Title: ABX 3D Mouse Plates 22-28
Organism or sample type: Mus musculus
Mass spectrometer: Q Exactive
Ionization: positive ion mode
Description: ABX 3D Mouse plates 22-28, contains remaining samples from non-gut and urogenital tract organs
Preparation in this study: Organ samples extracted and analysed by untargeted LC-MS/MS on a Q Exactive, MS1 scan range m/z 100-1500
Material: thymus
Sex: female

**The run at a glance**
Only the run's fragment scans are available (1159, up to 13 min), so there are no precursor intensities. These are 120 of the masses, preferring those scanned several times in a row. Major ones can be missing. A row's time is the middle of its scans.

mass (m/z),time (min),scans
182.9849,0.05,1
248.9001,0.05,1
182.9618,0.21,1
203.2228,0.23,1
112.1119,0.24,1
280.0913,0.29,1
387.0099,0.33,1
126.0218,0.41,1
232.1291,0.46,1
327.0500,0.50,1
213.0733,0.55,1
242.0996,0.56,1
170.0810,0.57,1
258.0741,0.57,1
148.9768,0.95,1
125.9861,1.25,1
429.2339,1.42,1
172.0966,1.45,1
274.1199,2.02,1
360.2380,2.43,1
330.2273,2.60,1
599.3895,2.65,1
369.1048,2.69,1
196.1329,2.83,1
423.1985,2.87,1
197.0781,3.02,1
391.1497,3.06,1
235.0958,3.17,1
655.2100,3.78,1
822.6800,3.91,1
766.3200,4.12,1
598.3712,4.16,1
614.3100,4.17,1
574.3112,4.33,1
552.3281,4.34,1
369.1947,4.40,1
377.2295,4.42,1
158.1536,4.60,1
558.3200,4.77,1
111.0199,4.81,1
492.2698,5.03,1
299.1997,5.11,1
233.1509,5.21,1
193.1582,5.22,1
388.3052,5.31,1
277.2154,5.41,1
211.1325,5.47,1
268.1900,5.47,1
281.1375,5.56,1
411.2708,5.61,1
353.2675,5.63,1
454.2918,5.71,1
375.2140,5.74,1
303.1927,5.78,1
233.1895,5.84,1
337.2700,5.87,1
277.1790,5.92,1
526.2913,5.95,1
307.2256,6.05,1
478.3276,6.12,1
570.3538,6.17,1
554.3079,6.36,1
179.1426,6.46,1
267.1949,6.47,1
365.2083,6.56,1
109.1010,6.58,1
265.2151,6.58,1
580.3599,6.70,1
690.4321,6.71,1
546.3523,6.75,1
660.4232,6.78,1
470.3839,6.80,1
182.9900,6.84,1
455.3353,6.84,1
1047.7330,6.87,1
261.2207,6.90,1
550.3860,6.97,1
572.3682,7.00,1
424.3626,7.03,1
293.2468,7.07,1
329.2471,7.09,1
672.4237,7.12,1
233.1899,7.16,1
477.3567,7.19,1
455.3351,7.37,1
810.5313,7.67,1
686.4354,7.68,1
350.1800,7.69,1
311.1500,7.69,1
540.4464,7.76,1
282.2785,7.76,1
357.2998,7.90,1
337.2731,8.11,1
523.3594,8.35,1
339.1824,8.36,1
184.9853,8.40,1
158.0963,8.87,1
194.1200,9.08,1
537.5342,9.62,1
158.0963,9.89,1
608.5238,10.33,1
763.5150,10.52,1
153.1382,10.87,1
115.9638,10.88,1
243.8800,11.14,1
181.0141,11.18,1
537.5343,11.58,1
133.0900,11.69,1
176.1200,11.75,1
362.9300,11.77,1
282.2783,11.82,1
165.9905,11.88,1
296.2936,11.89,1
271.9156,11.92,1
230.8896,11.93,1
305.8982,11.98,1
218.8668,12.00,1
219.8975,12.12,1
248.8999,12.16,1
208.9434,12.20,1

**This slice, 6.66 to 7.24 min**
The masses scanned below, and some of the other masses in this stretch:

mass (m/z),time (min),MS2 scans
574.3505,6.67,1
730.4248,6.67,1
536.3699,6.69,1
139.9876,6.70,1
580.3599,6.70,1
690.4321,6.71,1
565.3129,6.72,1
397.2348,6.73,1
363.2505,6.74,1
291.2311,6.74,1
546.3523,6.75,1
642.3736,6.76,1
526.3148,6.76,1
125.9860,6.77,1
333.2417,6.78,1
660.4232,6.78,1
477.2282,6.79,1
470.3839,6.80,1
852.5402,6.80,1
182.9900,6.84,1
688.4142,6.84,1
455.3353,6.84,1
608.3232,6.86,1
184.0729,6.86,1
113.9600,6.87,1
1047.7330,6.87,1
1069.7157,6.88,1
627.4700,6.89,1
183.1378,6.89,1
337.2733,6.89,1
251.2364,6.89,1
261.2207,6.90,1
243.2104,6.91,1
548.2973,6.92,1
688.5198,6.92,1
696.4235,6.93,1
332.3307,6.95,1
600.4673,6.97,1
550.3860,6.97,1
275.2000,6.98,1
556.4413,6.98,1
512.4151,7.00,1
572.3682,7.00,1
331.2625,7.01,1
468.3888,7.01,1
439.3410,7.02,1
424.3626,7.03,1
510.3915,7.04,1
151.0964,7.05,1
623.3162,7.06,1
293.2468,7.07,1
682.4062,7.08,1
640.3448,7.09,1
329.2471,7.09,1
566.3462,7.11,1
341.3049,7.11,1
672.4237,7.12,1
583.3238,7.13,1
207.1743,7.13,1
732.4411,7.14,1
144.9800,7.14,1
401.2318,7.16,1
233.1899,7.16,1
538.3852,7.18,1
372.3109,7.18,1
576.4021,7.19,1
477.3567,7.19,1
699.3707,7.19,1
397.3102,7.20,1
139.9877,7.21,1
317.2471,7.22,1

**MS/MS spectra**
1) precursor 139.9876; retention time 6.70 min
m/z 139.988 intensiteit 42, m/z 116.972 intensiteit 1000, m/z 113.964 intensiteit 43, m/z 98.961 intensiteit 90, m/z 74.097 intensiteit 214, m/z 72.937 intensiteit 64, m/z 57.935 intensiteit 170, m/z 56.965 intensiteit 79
Likely inorganic or metal-containing ion. Estimated probability 0.80.

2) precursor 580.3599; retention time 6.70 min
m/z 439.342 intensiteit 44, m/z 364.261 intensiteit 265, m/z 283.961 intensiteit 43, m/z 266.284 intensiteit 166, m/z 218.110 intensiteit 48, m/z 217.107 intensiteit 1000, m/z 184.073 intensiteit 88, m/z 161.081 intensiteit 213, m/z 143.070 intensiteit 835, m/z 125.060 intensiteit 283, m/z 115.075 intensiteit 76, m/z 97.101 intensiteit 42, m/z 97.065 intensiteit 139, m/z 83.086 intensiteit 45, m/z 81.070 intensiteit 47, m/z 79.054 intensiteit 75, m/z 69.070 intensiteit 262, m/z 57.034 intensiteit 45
Best ion formula, uncertain: C28H55NO9P+.
Fragment ions: 57.034 C3H5O+; 69.070 C5H9+; 79.054 C6H7+; 81.070 C6H9+; 83.086 C6H11+; 97.065 C6H9O+; 97.101 C7H13+; 115.075 C6H11O2+; 125.060 C7H9O2+; 143.070 C7H11O3+; 161.081 C7H13O4+; 184.073 C5H15NO4P+; 217.107 C10H17O5+; 266.284 C18H36N+; 364.261 C18H39NO4P+; 439.342 C26H47O5+ (C2H8NO4P lost)

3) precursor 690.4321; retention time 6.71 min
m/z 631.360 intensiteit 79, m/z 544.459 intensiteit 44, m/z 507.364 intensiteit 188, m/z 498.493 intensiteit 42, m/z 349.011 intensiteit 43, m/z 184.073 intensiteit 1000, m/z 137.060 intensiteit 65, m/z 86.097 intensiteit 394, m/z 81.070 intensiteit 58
Best ion formula, uncertain: C33H66NNaO10P+. Estimated probability 0.54.
Fragment ions: 81.070 C6H9+; 86.097 C5H12N+; 137.060 C8H9O2+; 507.364 C28H52NaO6+ (C5H14NO4P lost); 544.459 C31H62NO6+ (C2H4NaO4P lost); 631.360 C30H57NaO10P+ (C3H9N lost)

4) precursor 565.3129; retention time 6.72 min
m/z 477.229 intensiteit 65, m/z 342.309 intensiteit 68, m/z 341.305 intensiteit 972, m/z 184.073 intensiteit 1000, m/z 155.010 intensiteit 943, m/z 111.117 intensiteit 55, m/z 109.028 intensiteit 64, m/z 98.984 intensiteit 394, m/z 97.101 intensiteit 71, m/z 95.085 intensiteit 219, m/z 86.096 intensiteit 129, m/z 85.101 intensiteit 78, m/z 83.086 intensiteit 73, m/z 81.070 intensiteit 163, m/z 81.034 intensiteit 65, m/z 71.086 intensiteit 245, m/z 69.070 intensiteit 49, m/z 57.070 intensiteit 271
By mass alone: 111.117 C8H15+, 97.101 C7H13+, 95.085 C7H11+, 86.096 C5H12N+, 85.101 C6H13+, 83.086 C6H11+, 81.070 C6H9+, 81.034 C5H5O+, 71.086 C5H11+, 57.070 C4H9+. Formula: undetermined. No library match.

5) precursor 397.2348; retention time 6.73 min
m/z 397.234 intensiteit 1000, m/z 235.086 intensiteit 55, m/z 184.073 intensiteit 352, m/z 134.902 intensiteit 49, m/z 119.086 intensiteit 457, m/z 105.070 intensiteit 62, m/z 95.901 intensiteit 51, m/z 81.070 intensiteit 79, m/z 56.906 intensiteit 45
By mass alone: 119.086 C9H11+, 105.070 C8H9+, 81.070 C6H9+. Ranked ion formulas (unconfirmed): C18H38O7P+ 0.34. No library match.

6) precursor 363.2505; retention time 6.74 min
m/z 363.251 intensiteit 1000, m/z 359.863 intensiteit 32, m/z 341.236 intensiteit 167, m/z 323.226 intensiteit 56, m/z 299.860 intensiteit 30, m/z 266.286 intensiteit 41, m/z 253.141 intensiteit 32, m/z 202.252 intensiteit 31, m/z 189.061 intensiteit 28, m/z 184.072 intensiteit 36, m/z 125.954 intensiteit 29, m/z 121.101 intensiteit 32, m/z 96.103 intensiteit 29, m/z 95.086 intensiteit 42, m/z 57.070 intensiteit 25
Best ion formula, uncertain: C20H36NaO4+. A better scan would help confirm this.

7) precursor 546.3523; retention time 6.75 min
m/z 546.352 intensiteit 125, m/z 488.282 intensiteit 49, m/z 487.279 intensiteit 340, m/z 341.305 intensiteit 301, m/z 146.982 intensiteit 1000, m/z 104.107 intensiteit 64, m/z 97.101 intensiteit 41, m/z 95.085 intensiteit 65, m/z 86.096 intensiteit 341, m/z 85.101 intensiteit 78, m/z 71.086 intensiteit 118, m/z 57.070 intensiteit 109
Likely formula C26H54NO7P ([M+Na]+, ion C26H54NNaO7P+). Estimated probability 1.00. Likely class: Glycerophospholipids.
Fragment ions: 57.070 C4H9+; 71.086 C5H11+; 85.101 C6H13+; 86.096 C5H12N+; 95.085 C7H11+; 97.101 C7H13+; 104.107 C5H14NO+; 146.982 C2H5NaO4P+; 341.305 C21H41O3+; 487.279 C23H45NaO7P+ (C3H9N lost); 546.352 precursor

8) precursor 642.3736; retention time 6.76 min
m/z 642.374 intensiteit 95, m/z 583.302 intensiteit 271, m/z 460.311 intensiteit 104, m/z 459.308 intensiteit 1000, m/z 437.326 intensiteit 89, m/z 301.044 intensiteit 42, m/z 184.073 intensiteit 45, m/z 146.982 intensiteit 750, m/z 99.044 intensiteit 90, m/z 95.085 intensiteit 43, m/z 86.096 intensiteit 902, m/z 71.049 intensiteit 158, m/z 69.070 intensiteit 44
Best ion formula, uncertain: C31H58NNaO9P+.
Fragment ions: 69.070 C5H9+; 71.049 C4H7O+; 86.096 C5H12N+; 95.085 C7H11+; 99.044 C5H7O2+; 146.982 C2H5NaO4P+; 301.044 C10H15NaO7P+; 437.326 C26H45O5+; 583.302 C28H49NaO9P+ (C3H9N lost); 642.374 precursor

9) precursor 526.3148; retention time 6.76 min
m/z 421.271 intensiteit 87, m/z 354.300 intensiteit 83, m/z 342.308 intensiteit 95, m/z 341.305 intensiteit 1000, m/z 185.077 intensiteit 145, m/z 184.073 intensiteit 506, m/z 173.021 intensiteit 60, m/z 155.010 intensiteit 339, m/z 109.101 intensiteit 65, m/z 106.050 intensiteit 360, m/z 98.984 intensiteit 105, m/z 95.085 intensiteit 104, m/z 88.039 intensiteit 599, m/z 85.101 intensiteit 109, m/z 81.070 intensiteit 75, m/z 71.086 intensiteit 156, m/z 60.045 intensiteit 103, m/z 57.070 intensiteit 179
Tentatively the lipid LPS 18:0 (C24H48NO9P, [M+H]+). Estimated probability 0.92.
Fragment ions: 57.070 C4H9+; 60.045 C2H6NO+; 71.086 C5H11+; 81.070 C6H9+; 85.101 C6H13+; 88.039 C3H6NO2+; 95.085 C7H11+; 98.984 H4O4P+; 106.050 C3H8NO3+; 109.101 C8H13+; 155.010 C3H8O5P+; 173.021 C3H10O6P+; 184.073 C5H15NO4P+; 341.305 C21H41O3+ (C3H8NO6P lost); 354.300 C21H40NO3+ (C3H9O6P lost); 421.271 C21H42O6P+ (C3H7NO3 lost)

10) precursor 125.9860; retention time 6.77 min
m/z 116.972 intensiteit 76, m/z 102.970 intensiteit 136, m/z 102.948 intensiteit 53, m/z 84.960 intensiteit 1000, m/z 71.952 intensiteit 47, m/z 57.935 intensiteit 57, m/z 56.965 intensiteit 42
Likely inorganic or metal-containing ion. Estimated probability 0.80.

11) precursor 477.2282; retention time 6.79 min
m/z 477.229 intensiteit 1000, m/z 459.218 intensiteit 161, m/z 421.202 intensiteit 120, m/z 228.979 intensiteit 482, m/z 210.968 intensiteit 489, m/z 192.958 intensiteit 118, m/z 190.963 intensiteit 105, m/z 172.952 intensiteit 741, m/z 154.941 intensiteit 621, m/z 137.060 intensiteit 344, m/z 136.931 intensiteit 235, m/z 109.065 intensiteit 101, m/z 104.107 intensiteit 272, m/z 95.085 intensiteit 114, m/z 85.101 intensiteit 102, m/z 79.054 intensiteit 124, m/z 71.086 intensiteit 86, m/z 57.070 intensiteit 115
Neutral losses: H2O to 459.218. By mass alone: 109.065 C7H9O+, 104.107 C5H14NO+, 95.085 C7H11+, 85.101 C6H13+, 79.054 C6H7+, 71.086 C5H11+, 57.070 C4H9+. Possible markers: 104.107 (choline). Formula: undetermined. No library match.

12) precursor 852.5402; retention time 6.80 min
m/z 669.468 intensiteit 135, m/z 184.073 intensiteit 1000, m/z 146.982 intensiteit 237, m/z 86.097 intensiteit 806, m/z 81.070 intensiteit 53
By mass alone: 86.097 C5H12N+, 81.070 C6H9+. Formula: undetermined. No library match.

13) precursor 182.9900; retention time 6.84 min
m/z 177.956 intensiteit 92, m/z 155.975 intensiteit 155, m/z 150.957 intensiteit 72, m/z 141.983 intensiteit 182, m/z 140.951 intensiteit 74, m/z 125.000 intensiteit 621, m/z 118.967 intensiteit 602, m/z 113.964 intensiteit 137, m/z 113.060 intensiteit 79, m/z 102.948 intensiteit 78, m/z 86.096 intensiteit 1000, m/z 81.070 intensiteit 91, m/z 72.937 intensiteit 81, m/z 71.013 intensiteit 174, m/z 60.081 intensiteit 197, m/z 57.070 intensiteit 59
Likely inorganic or metal-containing ion. Estimated probability 0.80.

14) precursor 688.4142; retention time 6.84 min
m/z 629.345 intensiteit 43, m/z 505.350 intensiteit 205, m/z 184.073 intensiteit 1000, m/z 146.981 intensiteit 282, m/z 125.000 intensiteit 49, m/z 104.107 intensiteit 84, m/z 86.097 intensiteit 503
Best ion formula, uncertain: C33H64NNaO10P+. Estimated probability 0.65. Likely class: Glycerophospholipids.
Fragment ions: 86.097 C5H12N+; 104.107 C5H14NO+; 146.981 C2H5NaO4P+

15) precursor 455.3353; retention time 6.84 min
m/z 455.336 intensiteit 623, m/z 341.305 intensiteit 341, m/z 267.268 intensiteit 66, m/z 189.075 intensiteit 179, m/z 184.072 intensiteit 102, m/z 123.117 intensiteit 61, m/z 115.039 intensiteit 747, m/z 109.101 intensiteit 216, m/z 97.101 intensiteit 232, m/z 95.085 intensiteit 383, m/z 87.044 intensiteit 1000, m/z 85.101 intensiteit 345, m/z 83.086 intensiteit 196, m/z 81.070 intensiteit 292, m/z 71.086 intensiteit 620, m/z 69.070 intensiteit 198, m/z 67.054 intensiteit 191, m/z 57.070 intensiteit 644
Best ion formula, uncertain: C26H47O6+.
Fragment ions: 57.070 C4H9+; 67.054 C5H7+; 69.070 C5H9+; 71.086 C5H11+; 81.070 C6H9+; 83.086 C6H11+; 85.101 C6H13+; 87.044 C4H7O2+; 95.085 C7H11+; 97.101 C7H13+; 109.101 C8H13+; 115.039 C5H7O3+; 123.117 C9H15+; 189.075 C8H13O5+; 267.268 C18H35O+ (C8H12O5 lost); 341.305 C21H41O3+ (C5H6O3 lost); 455.336 precursor

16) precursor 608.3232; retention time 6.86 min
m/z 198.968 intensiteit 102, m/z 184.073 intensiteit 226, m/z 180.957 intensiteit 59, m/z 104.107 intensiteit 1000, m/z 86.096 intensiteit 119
By mass alone: 104.107 C5H14NO+, 86.096 C5H12N+. Possible markers: 104.107 (choline). Formula: undetermined. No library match.

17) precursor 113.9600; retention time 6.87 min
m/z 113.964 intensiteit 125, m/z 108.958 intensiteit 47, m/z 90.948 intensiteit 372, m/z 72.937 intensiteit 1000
Likely inorganic or metal-containing ion. Estimated probability 0.80.

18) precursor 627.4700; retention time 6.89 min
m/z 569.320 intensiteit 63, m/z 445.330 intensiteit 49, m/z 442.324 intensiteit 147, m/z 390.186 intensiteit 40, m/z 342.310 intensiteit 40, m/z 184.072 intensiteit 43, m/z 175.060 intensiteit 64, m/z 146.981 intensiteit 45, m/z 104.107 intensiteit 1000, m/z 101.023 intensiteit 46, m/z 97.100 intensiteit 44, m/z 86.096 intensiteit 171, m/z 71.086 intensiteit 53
By mass alone: 104.107 C5H14NO+, 86.096 C5H12N+, 71.086 C5H11+. Possible markers: 104.107 (choline). Formula: undetermined. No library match.

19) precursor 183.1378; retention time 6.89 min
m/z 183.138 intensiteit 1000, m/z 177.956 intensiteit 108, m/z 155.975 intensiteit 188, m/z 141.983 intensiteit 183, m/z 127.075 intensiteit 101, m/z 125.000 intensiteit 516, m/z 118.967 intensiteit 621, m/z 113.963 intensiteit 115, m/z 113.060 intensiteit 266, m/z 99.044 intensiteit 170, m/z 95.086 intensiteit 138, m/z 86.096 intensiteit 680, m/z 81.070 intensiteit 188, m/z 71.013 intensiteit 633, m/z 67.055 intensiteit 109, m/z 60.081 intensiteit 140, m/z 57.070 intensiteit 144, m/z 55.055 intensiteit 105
Neutral losses: C4H8 to 127.075. By mass alone: 113.060 C6H9O2+, 99.044 C5H7O2+, 95.086 C7H11+, 81.070 C6H9+, 71.013 C3H3O2+, 67.055 C5H7+, 60.081 C3H10N+, 57.070 C4H9+, 55.055 C4H7+. Formula: undetermined. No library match.

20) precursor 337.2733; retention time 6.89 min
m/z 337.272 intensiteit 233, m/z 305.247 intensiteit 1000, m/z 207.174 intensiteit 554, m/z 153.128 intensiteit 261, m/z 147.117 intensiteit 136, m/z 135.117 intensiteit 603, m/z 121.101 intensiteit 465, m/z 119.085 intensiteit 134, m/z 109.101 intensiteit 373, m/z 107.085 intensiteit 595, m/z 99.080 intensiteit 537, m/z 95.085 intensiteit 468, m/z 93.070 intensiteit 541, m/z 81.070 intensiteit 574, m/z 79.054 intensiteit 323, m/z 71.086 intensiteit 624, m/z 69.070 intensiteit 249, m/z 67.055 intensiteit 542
Tentatively the lipid FA 20:3;O methyl ester (C21H36O3, [M+H]+). Estimated probability 0.52.
Fragment ions: 67.055 C5H7+; 69.070 C5H9+; 71.086 C5H11+; 79.054 C6H7+; 81.070 C6H9+; 93.070 C7H9+; 95.085 C7H11+; 99.080 C6H11O+; 107.085 C8H11+; 109.101 C8H13+; 119.085 C9H11+; 121.101 C9H13+; 135.117 C10H15+; 147.117 C11H15+ (C10H22O3 lost); 153.128 C10H17O+ (C11H20O2 lost); 207.174 C14H23O+ (C7H14O2 lost); 305.247 C20H33O2+ (CH4O lost); 337.272 precursor

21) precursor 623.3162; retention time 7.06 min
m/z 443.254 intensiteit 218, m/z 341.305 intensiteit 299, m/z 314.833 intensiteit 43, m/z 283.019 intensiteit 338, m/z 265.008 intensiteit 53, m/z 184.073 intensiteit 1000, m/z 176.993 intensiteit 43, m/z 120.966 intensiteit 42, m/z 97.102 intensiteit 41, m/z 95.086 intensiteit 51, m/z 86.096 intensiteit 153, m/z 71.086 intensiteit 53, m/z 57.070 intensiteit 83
Neutral losses: C6H12O6 to 443.254. By mass alone: 95.086 C7H11+, 86.096 C5H12N+, 71.086 C5H11+, 57.070 C4H9+. Ranked ion formulas (unconfirmed): C31H47N2O11+ 0.28. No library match.

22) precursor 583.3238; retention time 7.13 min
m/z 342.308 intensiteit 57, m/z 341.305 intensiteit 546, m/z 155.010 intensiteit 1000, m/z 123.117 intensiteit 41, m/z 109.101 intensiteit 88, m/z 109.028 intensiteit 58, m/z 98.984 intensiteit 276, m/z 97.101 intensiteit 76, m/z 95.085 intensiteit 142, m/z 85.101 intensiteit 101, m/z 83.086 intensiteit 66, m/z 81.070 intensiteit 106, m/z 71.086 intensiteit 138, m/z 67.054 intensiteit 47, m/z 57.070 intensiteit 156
Probably LPI 18:0, C27H53O12P, as [M+H-H2O]+. Estimated probability 0.85.
Fragment ions: 57.070 C4H9+; 67.054 C5H7+; 71.086 C5H11+; 81.070 C6H9+; 83.086 C6H11+; 85.101 C6H13+; 95.085 C7H11+; 97.101 C7H13+; 98.984 H4O4P+; 109.028 C6H5O2+; 109.101 C8H13+; 123.117 C9H15+; 155.010 C3H8O5P+; 341.305 C21H41O3+

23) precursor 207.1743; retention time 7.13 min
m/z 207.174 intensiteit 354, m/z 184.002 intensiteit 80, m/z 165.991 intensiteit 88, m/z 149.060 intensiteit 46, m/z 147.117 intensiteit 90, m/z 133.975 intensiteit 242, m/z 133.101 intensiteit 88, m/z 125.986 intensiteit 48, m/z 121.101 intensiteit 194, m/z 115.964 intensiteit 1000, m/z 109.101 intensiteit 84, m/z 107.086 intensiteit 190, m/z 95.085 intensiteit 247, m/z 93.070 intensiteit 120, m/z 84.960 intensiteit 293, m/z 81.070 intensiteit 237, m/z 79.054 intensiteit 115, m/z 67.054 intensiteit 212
Ion formula C14H23O+; adduct and structure open. A better scan would help confirm this.

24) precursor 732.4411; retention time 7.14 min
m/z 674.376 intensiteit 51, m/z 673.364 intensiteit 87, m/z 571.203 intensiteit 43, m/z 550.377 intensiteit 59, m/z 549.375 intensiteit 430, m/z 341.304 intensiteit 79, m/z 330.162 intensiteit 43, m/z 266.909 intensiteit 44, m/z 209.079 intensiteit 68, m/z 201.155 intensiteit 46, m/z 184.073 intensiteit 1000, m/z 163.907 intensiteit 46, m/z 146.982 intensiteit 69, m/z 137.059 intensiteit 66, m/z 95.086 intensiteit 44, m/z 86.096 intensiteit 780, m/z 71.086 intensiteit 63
By mass alone: 86.096 C5H12N+, 71.086 C5H11+. Formula: undetermined. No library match.

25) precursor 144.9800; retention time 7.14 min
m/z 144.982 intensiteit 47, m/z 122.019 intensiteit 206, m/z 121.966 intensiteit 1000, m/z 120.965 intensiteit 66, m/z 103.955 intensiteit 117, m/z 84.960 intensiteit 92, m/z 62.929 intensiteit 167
Likely inorganic or metal-containing ion. Estimated probability 0.80.

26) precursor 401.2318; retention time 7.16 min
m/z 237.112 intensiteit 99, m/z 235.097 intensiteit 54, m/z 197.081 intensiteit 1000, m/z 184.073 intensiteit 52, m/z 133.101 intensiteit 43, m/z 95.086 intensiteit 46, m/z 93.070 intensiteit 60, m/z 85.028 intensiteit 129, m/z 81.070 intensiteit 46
Best ion formula, uncertain: C24H33O5+. Estimated probability 0.77.
Fragment ions: 81.070 C6H9+; 85.028 C4H5O2+; 93.070 C7H9+; 95.086 C7H11+; 133.101 C10H13+; 197.081 C10H13O4+; 235.097 C13H15O4+ (C11H18O lost); 237.112 C13H17O4+ (C11H16O lost)

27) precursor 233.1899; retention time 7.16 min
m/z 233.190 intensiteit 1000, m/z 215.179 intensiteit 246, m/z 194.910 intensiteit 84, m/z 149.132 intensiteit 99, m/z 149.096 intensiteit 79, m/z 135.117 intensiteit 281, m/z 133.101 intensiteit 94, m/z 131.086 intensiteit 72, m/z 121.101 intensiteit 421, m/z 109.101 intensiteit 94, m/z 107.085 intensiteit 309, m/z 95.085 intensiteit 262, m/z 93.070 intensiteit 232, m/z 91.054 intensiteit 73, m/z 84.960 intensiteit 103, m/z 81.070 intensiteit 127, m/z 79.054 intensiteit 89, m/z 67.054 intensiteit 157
Ion formula C16H25O+; adduct and structure open. Estimated probability 1.00.
Fragment ions: 67.054 C5H7+ (C11H18O lost); 79.054 C6H7+ (C10H18O lost); 81.070 C6H9+ (C10H16O lost); 91.054 C7H7+ (C9H18O lost); 93.070 C7H9+ (C9H16O lost); 95.085 C7H11+ (C9H14O lost); 107.085 C8H11+ (C8H14O lost); 109.101 C8H13+ (C8H12O lost); 121.101 C9H13+ (C7H12O lost); 131.086 C10H11+ (C6H14O lost); 133.101 C10H13+ (C6H12O lost); 135.117 C10H15+ (C6H10O lost); 149.096 C10H13O+ (C6H12 lost); 149.132 C11H17+ (C5H8O lost); 215.179 C16H23+ (H2O lost); 233.190 precursor

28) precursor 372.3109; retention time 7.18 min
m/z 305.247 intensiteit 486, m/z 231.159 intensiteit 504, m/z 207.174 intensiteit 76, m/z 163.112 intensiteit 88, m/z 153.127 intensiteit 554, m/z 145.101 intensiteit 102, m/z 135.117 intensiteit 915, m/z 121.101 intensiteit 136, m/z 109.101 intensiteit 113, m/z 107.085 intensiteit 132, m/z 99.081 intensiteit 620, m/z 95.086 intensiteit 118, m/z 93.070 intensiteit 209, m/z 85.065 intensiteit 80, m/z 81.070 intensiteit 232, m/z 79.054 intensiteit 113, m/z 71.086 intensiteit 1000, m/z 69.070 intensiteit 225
Best ion formula, uncertain: C21H42NO4+. This ion alone may not settle the call. Estimated probability 0.56.
Fragment ions: 69.070 C5H9+; 71.086 C5H11+; 79.054 C6H7+; 81.070 C6H9+; 85.065 C5H9O+; 93.070 C7H9+; 95.086 C7H11+; 99.081 C6H11O+; 107.085 C8H11+; 109.101 C8H13+; 121.101 C9H13+; 135.117 C10H15+; 145.101 C11H13+; 153.127 C10H17O+; 163.112 C11H15O+; 231.159 C12H23O4+ (C9H19N lost); 305.247 C20H33O2+

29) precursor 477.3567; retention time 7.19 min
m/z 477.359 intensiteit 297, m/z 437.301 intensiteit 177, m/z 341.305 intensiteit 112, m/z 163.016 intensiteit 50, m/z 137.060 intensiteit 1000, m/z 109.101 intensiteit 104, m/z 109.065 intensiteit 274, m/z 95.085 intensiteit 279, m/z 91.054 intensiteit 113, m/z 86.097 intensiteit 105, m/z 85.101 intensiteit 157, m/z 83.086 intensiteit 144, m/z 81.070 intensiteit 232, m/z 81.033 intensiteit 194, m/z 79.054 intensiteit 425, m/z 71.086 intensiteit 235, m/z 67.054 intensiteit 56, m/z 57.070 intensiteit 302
By mass alone: 109.101 C8H13+, 109.065 C7H9O+, 95.085 C7H11+, 91.054 C7H7+, 86.097 C5H12N+, 85.101 C6H13+, 83.086 C6H11+, 81.070 C6H9+, 81.033 C5H5O+, 79.054 C6H7+, 71.086 C5H11+, 67.054 C5H7+, 57.070 C4H9+. Formula: undetermined. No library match.

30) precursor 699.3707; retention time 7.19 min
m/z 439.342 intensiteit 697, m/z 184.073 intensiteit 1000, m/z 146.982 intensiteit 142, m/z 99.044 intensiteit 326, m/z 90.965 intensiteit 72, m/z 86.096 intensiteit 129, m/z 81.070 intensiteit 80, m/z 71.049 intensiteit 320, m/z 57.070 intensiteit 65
By mass alone: 99.044 C5H7O2+, 86.096 C5H12N+, 81.070 C6H9+, 71.049 C4H7O+, 57.070 C4H9+. Formula: undetermined. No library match.

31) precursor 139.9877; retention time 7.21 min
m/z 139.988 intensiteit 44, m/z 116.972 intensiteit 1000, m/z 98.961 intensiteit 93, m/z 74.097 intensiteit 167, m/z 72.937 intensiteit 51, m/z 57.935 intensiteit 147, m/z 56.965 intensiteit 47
Likely inorganic or metal-containing ion. Estimated probability 0.80.

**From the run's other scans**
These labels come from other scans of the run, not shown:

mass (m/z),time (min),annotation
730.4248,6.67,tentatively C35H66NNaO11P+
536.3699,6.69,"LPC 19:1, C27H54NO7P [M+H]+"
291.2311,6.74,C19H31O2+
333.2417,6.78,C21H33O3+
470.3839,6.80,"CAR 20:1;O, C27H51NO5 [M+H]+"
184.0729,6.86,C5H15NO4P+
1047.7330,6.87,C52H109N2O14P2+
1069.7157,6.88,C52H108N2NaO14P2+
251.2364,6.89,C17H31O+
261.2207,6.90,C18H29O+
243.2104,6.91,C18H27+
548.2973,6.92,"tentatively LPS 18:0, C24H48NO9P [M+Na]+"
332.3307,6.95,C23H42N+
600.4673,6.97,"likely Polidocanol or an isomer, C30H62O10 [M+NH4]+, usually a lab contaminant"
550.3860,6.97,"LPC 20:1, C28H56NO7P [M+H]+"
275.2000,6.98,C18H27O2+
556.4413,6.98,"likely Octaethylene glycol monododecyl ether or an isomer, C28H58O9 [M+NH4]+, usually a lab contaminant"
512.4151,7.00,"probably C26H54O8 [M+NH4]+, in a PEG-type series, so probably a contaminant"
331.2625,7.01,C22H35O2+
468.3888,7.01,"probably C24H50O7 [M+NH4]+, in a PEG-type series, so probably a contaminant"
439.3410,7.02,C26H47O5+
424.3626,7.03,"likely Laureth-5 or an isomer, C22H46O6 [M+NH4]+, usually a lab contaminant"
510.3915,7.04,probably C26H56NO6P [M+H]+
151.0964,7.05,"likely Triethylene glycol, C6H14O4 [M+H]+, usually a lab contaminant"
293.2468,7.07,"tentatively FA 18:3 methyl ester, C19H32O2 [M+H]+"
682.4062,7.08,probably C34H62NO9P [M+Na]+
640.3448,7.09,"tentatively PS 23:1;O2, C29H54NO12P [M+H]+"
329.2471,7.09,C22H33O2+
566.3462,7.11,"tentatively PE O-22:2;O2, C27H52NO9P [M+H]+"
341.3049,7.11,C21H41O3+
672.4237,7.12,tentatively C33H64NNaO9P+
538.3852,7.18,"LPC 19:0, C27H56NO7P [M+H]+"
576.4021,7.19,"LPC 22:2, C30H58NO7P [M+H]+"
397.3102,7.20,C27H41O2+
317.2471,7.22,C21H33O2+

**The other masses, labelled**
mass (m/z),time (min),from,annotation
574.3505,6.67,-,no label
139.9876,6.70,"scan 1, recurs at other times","probably an inorganic or metal-containing ion (perhaps background, or a peak's tail)"
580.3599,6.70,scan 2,tentatively C28H55NO9P+
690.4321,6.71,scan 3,tentatively C33H66NNaO10P+
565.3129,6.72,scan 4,no label
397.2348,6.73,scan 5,no label
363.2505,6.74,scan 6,tentatively C20H36NaO4+
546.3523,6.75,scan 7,probably C26H54NO7P [M+Na]+
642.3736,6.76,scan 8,tentatively C31H58NNaO9P+
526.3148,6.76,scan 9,"tentatively LPS 18:0, C24H48NO9P [M+H]+"
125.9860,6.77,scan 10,probably an inorganic or metal-containing ion
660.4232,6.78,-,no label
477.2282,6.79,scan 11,no label
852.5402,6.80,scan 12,no label
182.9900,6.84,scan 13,probably an inorganic or metal-containing ion
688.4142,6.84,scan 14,tentatively C33H64NNaO10P+
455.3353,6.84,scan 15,tentatively C26H47O6+
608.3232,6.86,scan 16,no label
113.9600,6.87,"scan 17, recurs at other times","probably an inorganic or metal-containing ion (perhaps background, or a peak's tail)"
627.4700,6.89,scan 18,no label
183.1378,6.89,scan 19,no label
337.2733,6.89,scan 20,"tentatively FA 20:3;O methyl ester, C21H36O3 [M+H]+"
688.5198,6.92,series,"probably a PEG-type polymer or detergent, in a series with steps of C2H4O"
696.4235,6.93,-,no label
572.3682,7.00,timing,probably [M+Na]+ of the molecule that gives 550.3860 (LPC 20:1)
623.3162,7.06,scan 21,no label
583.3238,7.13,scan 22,"likely LPI 18:0, C27H53O12P [M+H-H2O]+"
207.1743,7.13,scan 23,probably C14H23O+
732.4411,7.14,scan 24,no label
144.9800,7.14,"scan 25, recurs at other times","probably an inorganic or metal-containing ion (perhaps background, or a peak's tail)"
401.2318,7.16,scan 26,tentatively C24H33O5+
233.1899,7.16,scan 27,C16H25O+
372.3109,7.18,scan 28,tentatively C21H42NO4+
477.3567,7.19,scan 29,no label
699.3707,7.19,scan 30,no label
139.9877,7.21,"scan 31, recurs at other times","probably an inorganic or metal-containing ion (perhaps background, or a peak's tail)"

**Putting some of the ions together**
- At 6.97 min, 2 masses probably come from one molecule, LPC 20:1 (C28H56NO7P): 550.3860 [M+H]+ and 572.3682 [M+Na]+.